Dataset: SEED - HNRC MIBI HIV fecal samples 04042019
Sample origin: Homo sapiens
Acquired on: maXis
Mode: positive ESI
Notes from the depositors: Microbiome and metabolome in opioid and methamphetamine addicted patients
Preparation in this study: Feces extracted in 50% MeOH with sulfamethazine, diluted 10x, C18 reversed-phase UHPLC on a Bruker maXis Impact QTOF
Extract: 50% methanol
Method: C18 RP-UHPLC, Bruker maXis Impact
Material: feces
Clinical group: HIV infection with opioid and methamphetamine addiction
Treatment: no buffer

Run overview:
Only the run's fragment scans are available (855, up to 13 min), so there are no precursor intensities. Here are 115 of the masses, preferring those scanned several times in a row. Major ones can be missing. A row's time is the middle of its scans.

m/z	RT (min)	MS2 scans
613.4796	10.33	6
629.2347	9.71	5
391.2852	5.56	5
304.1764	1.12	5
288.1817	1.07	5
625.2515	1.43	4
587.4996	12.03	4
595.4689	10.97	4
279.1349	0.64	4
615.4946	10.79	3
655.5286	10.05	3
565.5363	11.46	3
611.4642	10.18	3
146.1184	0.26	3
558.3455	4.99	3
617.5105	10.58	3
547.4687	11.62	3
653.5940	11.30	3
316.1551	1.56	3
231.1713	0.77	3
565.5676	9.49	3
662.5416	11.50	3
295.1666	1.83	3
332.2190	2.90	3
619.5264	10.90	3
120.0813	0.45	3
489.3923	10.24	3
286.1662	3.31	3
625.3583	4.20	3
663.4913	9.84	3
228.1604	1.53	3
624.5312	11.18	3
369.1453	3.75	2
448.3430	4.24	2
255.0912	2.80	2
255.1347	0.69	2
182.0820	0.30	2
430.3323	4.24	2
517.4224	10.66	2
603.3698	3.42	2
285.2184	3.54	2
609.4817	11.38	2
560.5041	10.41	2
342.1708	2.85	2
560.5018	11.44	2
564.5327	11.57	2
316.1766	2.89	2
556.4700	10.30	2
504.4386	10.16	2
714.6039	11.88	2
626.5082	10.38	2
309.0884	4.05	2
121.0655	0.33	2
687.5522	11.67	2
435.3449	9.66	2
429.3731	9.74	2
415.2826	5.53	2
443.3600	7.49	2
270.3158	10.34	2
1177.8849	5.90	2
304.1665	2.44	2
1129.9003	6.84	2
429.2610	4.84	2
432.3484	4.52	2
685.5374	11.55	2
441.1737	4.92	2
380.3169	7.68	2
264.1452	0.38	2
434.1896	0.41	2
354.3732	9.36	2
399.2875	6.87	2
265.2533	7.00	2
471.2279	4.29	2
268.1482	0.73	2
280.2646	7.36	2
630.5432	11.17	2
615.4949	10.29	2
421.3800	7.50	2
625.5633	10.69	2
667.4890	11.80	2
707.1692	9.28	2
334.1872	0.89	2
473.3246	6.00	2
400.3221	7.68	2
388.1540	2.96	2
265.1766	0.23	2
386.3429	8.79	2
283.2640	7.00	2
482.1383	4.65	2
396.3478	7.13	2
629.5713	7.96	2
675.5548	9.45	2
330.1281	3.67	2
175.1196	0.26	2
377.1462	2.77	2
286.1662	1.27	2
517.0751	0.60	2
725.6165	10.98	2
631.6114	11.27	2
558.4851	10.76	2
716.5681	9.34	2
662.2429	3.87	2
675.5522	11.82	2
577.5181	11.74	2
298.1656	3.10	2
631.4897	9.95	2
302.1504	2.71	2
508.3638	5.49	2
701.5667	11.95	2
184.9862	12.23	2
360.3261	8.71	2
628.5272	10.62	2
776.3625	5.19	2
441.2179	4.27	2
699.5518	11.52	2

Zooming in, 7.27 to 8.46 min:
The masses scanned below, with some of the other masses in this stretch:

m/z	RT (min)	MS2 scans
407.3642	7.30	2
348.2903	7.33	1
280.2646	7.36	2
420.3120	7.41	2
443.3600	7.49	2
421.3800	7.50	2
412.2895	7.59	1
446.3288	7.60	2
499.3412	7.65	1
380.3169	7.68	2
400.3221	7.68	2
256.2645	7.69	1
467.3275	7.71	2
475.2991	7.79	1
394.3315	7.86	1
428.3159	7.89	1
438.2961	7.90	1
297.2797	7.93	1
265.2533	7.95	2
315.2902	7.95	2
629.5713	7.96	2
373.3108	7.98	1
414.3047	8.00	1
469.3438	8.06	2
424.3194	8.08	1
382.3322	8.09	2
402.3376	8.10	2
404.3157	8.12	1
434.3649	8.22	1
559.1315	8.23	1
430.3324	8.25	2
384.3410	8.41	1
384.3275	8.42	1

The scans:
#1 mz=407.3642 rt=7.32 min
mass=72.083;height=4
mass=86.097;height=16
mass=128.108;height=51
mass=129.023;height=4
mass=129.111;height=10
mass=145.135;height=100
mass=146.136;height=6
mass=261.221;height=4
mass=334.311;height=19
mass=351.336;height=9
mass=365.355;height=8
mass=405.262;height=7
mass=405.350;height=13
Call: Ion C25H47N2O2+, likely [M+H]+ of C25H46N2O2; structure open. Confidence 0.94.
Peak formulas, by exact mass:
- m/z 365.355 C23H45N2O+ (loss of C2H2O)
- m/z 334.311 C22H40NO+ (loss of C3H7NO)
- m/z 261.221 C18H29O+ (loss of C7H18N2O)
- m/z 145.135 C7H17N2O+
- m/z 128.108 C7H14NO+
- m/z 86.097 C5H12N+
Candidates for C25H46N2O2 [M+H]+, with the chance of each:
- CCCCCC=CCC=CCCCCCCCC(=O)NCCCCNC(=O)CC (in silico) (15%)
- not listed (85%)

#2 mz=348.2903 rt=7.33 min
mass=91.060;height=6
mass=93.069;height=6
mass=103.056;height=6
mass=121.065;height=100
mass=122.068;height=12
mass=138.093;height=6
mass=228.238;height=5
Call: [M+H]+ of C22H37NO2; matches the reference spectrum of Oc1ccc(CCNC(=O)CCCCCCCCCCCCC)cc1. The spectrum does not place double bonds or branches.
Peak formulas, by exact mass:
- m/z 138.093 C8H12NO+
- m/z 121.065 C8H9O+

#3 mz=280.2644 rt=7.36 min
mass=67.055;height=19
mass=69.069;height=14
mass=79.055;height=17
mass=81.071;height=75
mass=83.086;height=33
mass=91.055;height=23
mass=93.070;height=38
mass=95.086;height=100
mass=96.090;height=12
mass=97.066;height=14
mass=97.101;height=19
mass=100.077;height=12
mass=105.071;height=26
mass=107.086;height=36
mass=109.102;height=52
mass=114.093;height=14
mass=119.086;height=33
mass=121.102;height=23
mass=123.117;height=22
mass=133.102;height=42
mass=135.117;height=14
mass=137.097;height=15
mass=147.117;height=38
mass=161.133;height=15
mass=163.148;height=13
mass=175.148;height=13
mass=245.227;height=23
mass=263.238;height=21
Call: A weak lead: FA 18:2 amide, C18H33NO, [M+H]+. Confidence 0.65.
Peak formulas, by exact mass:
- m/z 263.238 C18H31O+ (loss of NH3)
- m/z 245.227 C18H29+ (loss of H2O + NH3)
- m/z 163.148 C12H19+ (loss of C6H15NO)
- m/z 147.117 C11H15+
- m/z 137.097 C9H13O+ (loss of C9H21N)
- m/z 135.117 C10H15+ (loss of C8H19NO)
- m/z 133.102 C10H13+
- m/z 123.117 C9H15+ (loss of C9H19NO)
- m/z 121.102 C9H13+ (loss of C9H21NO)
- m/z 119.086 C9H11+
- m/z 114.093 C6H12NO+ (loss of C12H22)
- m/z 109.102 C8H13+ (loss of C10H21NO)
- m/z 107.086 C8H11+ (loss of C10H23NO)
- m/z 105.071 C8H9+
- m/z 100.077 C5H10NO+ (loss of C13H24)
- m/z 97.101 C7H13+ (loss of C11H21NO)
- m/z 97.066 C6H9O+ (loss of C12H25N)
- m/z 95.086 C7H11+ (loss of C11H23NO)
- m/z 93.070 C7H9+ (loss of C11H25NO)
- m/z 91.055 C7H7+
- m/z 83.086 C6H11+ (loss of C12H23NO)
- m/z 81.071 C6H9+ (loss of C12H25NO)
- m/z 79.055 C6H7+
- m/z 69.069 C5H9+
- m/z 67.055 C5H7+

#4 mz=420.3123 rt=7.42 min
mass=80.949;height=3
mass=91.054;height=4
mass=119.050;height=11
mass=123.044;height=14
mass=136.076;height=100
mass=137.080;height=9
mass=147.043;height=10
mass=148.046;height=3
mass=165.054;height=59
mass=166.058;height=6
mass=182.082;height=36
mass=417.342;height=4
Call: Tyr-C16:0, C25H41NO4, [M+H]+, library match (level 2). SMILES c1cc(CC(NC(=O)CCCCCCCCCCCCCCC)C(=O)O)ccc1O Branching and double-bond position are not determined by this spectrum.
Peak formulas, by exact mass:
- m/z 182.082 C9H12NO3+
- m/z 136.076 C8H10NO+
- m/z 123.044 C7H7O2+
- m/z 119.050 C8H7O+
- m/z 91.054 C7H7+

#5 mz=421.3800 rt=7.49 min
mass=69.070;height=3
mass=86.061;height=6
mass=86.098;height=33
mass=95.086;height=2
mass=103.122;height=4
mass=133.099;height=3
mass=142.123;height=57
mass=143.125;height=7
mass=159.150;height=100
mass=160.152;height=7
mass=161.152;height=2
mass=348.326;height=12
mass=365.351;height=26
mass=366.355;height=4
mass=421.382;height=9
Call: Ion C26H49N2O2+, likely [M+H]+ of C26H48N2O2; structure open. Confidence 0.92.
Peak formulas, by exact mass:
- m/z 421.382 C26H49N2O2+ precursor
- m/z 348.326 C23H42NO+ (loss of C3H7NO)
- m/z 159.150 C8H19N2O+
- m/z 142.123 C8H16NO+
- m/z 86.098 C5H12N+
- m/z 86.061 C4H8NO+

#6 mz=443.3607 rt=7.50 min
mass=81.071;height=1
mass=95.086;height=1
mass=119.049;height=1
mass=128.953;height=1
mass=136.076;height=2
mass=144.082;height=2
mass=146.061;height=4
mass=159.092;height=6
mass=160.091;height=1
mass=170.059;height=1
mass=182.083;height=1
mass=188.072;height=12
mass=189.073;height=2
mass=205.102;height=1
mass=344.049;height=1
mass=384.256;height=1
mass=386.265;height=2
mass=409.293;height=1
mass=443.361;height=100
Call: The ion is C26H48N2NaO2+. This ion alone may not settle the call.

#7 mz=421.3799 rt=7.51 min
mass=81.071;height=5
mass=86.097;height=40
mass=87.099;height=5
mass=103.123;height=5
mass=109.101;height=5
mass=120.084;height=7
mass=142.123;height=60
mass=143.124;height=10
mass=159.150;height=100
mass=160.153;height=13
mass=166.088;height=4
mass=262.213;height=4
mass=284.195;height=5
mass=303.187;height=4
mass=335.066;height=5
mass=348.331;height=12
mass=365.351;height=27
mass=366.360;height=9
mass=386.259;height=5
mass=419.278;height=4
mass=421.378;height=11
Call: Fragments with one fitting formula: 159.150 C8H19N2O+, 109.101 C8H13+, 103.123 C5H15N2+, 86.097 C5H12N+. Often a marker: 86.097 (leucine or isoleucine immonium); isomers are possible. Tentative formulas, best first: C26H49N2O2+ 0.42.

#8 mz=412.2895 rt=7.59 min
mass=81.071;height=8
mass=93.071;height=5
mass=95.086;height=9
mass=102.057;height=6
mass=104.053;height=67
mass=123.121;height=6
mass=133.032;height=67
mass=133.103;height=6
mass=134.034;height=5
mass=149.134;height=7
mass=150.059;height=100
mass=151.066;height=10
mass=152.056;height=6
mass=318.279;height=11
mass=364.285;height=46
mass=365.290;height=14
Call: A weak lead: FA 18:2 amide of methionine, C23H41NO3S, [M+H]+. Confidence 0.60.
Peak formulas, by exact mass:
- m/z 364.285 C22H38NO3+ (loss of CH4S)
- m/z 318.279 C21H36NO+ (loss of C2H6O2S)
- m/z 150.059 C5H12NO2S+
- m/z 149.134 C11H17+
- m/z 133.032 C5H9O2S+
- m/z 104.053 C4H10NS+
- m/z 95.086 C7H11+
- m/z 81.071 C6H9+

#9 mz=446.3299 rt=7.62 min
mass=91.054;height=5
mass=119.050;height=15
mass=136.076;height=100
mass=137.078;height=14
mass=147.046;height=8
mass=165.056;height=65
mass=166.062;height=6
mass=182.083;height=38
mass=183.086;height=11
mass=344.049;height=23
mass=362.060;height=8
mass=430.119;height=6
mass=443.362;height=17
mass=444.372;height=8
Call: The ion is C27H44NO4+. Confidence 1.00. Likely class: Carboxylic acids and derivatives.
Peak formulas, by exact mass:
- m/z 182.083 C9H12NO3+
- m/z 165.056 C9H9O3+
- m/z 136.076 C8H10NO+
- m/z 119.050 C8H7O+
- m/z 91.054 C7H7+

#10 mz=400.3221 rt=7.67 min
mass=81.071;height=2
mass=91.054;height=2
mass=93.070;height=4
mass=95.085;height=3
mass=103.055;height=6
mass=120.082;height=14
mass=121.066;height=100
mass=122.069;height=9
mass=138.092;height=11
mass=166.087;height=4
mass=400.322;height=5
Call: Ion C26H42NO2+, likely [M+H]+ of C26H41NO2; structure open. Confidence 0.77.
Peak formulas, by exact mass:
- m/z 400.322 C26H42NO2+ precursor
- m/z 166.087 C9H12NO2+
- m/z 138.092 C8H12NO+
- m/z 121.066 C8H9O+
- m/z 120.082 C8H10N+
- m/z 103.055 C8H7+

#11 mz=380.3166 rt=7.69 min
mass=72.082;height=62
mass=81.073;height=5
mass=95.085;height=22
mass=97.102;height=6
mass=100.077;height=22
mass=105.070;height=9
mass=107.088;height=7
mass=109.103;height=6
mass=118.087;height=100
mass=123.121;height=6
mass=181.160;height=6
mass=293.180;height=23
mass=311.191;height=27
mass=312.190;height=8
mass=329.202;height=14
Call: The ion is C23H42NO3+. Confidence 1.00.
Peak formulas, by exact mass:
- m/z 181.160 C12H21O+ (loss of C11H21NO2)
- m/z 118.087 C5H12NO2+
- m/z 105.070 C8H9+
- m/z 100.077 C5H10NO+
- m/z 97.102 C7H13+
- m/z 95.085 C7H11+
- m/z 72.082 C4H10N+

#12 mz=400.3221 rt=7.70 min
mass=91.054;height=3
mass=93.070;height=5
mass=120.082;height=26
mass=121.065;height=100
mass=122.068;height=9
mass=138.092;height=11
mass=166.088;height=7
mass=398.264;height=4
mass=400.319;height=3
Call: Ion C26H42NO2+, likely [M+H]+ of C26H41NO2; structure open. Confidence 0.75.
Peak formulas, by exact mass:
- m/z 400.319 C26H42NO2+ precursor
- m/z 166.088 C9H12NO2+
- m/z 138.092 C8H12NO+
- m/z 121.065 C8H9O+
- m/z 120.082 C8H10N+
- m/z 93.070 C7H9+

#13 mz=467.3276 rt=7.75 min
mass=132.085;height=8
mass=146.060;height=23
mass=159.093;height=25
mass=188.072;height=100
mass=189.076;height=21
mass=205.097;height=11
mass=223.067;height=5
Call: [M+H]+ of FA 18:2 amide of tryptophan, C29H42N2O3; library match, given at the level the spectrum supports.
Peak formulas, by exact mass:
- m/z 188.072 C11H10NO2+
- m/z 159.093 C10H11N2+

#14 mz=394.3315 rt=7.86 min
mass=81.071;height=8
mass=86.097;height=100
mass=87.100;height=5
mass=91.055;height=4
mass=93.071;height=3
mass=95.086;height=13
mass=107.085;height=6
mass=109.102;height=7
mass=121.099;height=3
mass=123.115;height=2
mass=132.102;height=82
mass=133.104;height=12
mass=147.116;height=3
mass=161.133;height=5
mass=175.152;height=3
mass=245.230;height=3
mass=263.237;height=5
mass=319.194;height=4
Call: A weak lead: FA 18:2 amide of leucine, C24H43NO3, [M+H]+. Confidence 0.63.
Peak formulas, by exact mass:
- m/z 263.237 C18H31O+ (loss of C6H13NO2)
- m/z 161.133 C12H17+
- m/z 132.102 C6H14NO2+
- m/z 109.102 C8H13+
- m/z 107.085 C8H11+
- m/z 95.086 C7H11+
- m/z 91.055 C7H7+
- m/z 86.097 C5H12N+
- m/z 81.071 C6H9+

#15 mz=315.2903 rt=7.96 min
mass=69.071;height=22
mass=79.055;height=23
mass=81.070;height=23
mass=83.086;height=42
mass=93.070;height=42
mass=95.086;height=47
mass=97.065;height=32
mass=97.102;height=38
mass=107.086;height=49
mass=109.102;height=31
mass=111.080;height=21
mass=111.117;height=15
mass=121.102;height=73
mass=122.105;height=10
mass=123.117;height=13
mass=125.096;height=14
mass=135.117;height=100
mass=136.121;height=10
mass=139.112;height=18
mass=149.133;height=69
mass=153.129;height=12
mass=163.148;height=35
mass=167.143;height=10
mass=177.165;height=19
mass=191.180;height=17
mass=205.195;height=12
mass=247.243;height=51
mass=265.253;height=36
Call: Ion C19H39O3+, likely [M+H]+ of C19H38O3; structure open. Confidence 0.99. Likely class: Fatty Acyls.
Peak formulas, by exact mass:
- m/z 265.253 C18H33O+
- m/z 247.243 C18H31+
- m/z 167.143 C11H19O+
- m/z 163.148 C12H19+
- m/z 153.129 C10H17O+
- m/z 149.133 C11H17+
- m/z 139.112 C9H15O+
- m/z 135.117 C10H15+
- m/z 125.096 C8H13O+
- m/z 123.117 C9H15+
- m/z 121.102 C9H13+
- m/z 111.117 C8H15+
- m/z 111.080 C7H11O+
- m/z 109.102 C8H13+
- m/z 107.086 C8H11+
- m/z 97.102 C7H13+
- m/z 97.065 C6H9O+
- m/z 95.086 C7H11+
- m/z 93.070 C7H9+
- m/z 83.086 C6H11+
- m/z 81.070 C6H9+
- m/z 79.055 C6H7+
- m/z 69.071 C5H9+

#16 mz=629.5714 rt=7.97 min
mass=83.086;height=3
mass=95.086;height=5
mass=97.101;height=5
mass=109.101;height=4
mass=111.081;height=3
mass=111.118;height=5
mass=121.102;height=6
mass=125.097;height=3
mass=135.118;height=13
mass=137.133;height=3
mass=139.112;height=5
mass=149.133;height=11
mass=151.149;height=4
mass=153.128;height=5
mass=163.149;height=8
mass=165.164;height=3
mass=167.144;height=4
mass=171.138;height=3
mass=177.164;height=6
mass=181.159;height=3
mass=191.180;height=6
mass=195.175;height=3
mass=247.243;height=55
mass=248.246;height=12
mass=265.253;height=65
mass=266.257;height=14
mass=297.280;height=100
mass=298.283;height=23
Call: The ion is C38H77O6+. Confidence 0.99. Likely class: Fatty Acyls.
Peak formulas, by exact mass:
- m/z 297.280 C19H37O2+
- m/z 265.253 C18H33O+
- m/z 247.243 C18H31+
- m/z 191.180 C14H23+
- m/z 177.164 C13H21+
- m/z 167.144 C11H19O+
- m/z 163.149 C12H19+
- m/z 153.128 C10H17O+
- m/z 149.133 C11H17+
- m/z 139.112 C9H15O+
- m/z 135.118 C10H15+
- m/z 121.102 C9H13+
- m/z 111.118 C8H15+
- m/z 97.101 C7H13+
- m/z 95.086 C7H11+

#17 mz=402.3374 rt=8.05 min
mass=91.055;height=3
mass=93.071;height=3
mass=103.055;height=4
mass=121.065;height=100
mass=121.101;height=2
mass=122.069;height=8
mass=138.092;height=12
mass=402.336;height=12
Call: Ion C26H44NO2+, likely [M+H]+ of C26H43NO2; structure open. Confidence 0.92. Likely class: Phenols.
Peak formulas, by exact mass:
- m/z 402.336 C26H44NO2+ precursor
- m/z 138.092 C8H12NO+
- m/z 121.065 C8H9O+

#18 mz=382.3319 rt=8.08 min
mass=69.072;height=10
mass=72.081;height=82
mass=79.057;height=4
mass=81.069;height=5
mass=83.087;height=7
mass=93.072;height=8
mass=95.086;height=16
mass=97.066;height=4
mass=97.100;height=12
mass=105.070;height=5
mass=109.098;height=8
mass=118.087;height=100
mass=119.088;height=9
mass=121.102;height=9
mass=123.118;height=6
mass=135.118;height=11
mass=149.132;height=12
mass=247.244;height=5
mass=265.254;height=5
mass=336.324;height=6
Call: A weak lead: FA 18:1 amide of valine, C23H43NO3, [M+H]+. Confidence 0.59.
Peak formulas, by exact mass:
- m/z 265.254 C18H33O+ (loss of C5H11NO2)
- m/z 247.244 C18H31+ (loss of C5H13NO3)
- m/z 149.132 C11H17+
- m/z 135.118 C10H15+
- m/z 121.102 C9H13+
- m/z 118.087 C5H12NO2+
- m/z 105.070 C8H9+
- m/z 97.066 C6H9O+
- m/z 95.086 C7H11+
- m/z 83.087 C6H11+
- m/z 72.081 C4H10N+

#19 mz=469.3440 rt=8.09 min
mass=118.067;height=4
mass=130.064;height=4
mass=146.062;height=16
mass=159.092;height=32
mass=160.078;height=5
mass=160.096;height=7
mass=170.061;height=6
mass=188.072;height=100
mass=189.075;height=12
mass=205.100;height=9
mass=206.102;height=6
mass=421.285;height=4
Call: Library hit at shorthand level: FA 18:1 amide of tryptophan | C29H44N2O3 | [M+H]+.
Peak formulas, by exact mass:
- m/z 188.072 C11H10NO2+
- m/z 170.061 C11H8NO+
- m/z 159.092 C10H11N2+

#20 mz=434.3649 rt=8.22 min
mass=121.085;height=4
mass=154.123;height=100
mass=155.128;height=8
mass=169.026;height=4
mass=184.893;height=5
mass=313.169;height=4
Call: Ion C27H48NO3+, likely [M+H]+ of C27H47NO3; structure open. Confidence 0.86. Likely class: Carboxylic acids and derivatives.
Peak formulas, by exact mass:
- m/z 154.123 C9H16NO+

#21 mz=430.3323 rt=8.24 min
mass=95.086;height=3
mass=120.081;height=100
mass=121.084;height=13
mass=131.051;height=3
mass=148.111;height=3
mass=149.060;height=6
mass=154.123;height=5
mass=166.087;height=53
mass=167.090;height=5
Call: Ion C27H44NO3+, likely [M+H]+ of C27H43NO3; structure open. Confidence 1.00. Likely class: Carboxylic acids and derivatives.
Peak formulas, by exact mass:
- m/z 166.087 C9H12NO2+
- m/z 154.123 C9H16NO+
- m/z 149.060 C9H9O2+
- m/z 120.081 C8H10N+

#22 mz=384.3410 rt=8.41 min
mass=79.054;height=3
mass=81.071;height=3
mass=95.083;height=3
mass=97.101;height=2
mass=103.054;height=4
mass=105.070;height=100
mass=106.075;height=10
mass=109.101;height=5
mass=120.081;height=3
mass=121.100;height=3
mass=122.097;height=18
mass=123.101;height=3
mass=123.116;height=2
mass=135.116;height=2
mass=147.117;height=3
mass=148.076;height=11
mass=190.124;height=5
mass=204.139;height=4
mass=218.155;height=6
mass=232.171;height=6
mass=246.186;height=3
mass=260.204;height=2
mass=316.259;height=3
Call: Fragments with one fitting formula: 122.097 C8H12N+, 109.101 C8H13+, 105.070 C8H9+.

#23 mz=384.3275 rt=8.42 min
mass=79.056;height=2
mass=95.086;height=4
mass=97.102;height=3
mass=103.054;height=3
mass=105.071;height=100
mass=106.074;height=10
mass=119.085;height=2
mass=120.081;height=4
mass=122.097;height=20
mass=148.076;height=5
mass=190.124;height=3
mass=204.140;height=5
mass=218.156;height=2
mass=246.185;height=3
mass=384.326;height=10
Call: Ion C26H42NO+, likely [M+H]+ of C26H41NO; structure open. Confidence 0.73. Likely class: Fatty Acyls.
Peak formulas, by exact mass:
- m/z 384.326 C26H42NO+ precursor
- m/z 204.140 C13H18NO+ (loss of C13H24)
- m/z 148.076 C9H10NO+
- m/z 122.097 C8H12N+
- m/z 105.071 C8H9+
- m/z 95.086 C7H11+

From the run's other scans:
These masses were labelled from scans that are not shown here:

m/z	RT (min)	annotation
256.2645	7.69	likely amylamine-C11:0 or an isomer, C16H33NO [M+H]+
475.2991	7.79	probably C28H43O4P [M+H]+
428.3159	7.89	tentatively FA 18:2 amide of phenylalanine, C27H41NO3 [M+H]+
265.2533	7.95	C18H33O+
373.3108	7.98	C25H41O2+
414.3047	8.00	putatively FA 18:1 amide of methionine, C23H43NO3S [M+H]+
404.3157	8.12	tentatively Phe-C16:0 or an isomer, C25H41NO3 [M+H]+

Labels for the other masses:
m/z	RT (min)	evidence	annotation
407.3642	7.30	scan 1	probably C25H46N2O2 [M+H]+
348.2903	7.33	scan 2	putatively CCCCCCCCCCCCCC(=O)NCCc1ccc(O)cc1 or an isomer, C22H37NO2 [M+H]+
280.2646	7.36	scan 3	tentatively FA 18:2 amide, C18H33NO [M+H]+
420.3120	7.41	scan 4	putatively Tyr-C16:0 or an isomer, C25H41NO4 [M+H]+
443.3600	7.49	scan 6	probably C26H48N2NaO2+
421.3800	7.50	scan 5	probably C26H48N2O2 [M+H]+
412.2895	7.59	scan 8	tentatively FA 18:2 amide of methionine, C23H41NO3S [M+H]+
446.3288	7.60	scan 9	C27H44NO4+
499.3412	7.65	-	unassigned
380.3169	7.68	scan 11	C23H42NO3+
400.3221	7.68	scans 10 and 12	probably C26H41NO2 [M+H]+
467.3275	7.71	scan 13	putatively FA 18:2 amide of tryptophan, C29H42N2O3 [M+H]+
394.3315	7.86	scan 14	tentatively FA 18:2 amide of leucine, C24H43NO3 [M+H]+
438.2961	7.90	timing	probably [M+2Na-H]+ of the molecule that gives 394.3315 (tentatively FA 18:2 amide of leucine)
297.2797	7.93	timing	probably [M+H-H2O]+ of the molecule that gives 315.2902 (C19H38O3)
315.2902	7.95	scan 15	probably C19H38O3 [M+H]+
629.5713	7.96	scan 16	C38H77O6+
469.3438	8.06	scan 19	putatively FA 18:1 amide of tryptophan, C29H44N2O3 [M+H]+
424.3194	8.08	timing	probably [M+Na]+ of the molecule that gives 402.3376 (C26H43NO2)
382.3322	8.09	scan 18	tentatively FA 18:1 amide of valine, C23H43NO3 [M+H]+
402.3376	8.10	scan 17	probably C26H43NO2 [M+H]+
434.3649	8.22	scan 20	probably C27H47NO3 [M+H]+
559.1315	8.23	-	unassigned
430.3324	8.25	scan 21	probably C27H43NO3 [M+H]+
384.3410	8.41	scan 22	unassigned
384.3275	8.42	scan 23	probably C26H41NO [M+H]+

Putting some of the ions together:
- At 7.86 min, 2 masses probably come from one molecule, tentatively FA 18:2 amide of leucine (C24H43NO3): 394.3315 [M+H]+ and 438.2961 [M+2Na-H]+.
- At 7.95 min, 2 masses probably come from one molecule, C19H38O3: 315.2902 [M+H]+ and 297.2797 [M+H-H2O]+.
- At 8.10 min, 2 masses probably come from one molecule, C26H43NO2: 402.3376 [M+H]+ and 424.3194 [M+Na]+.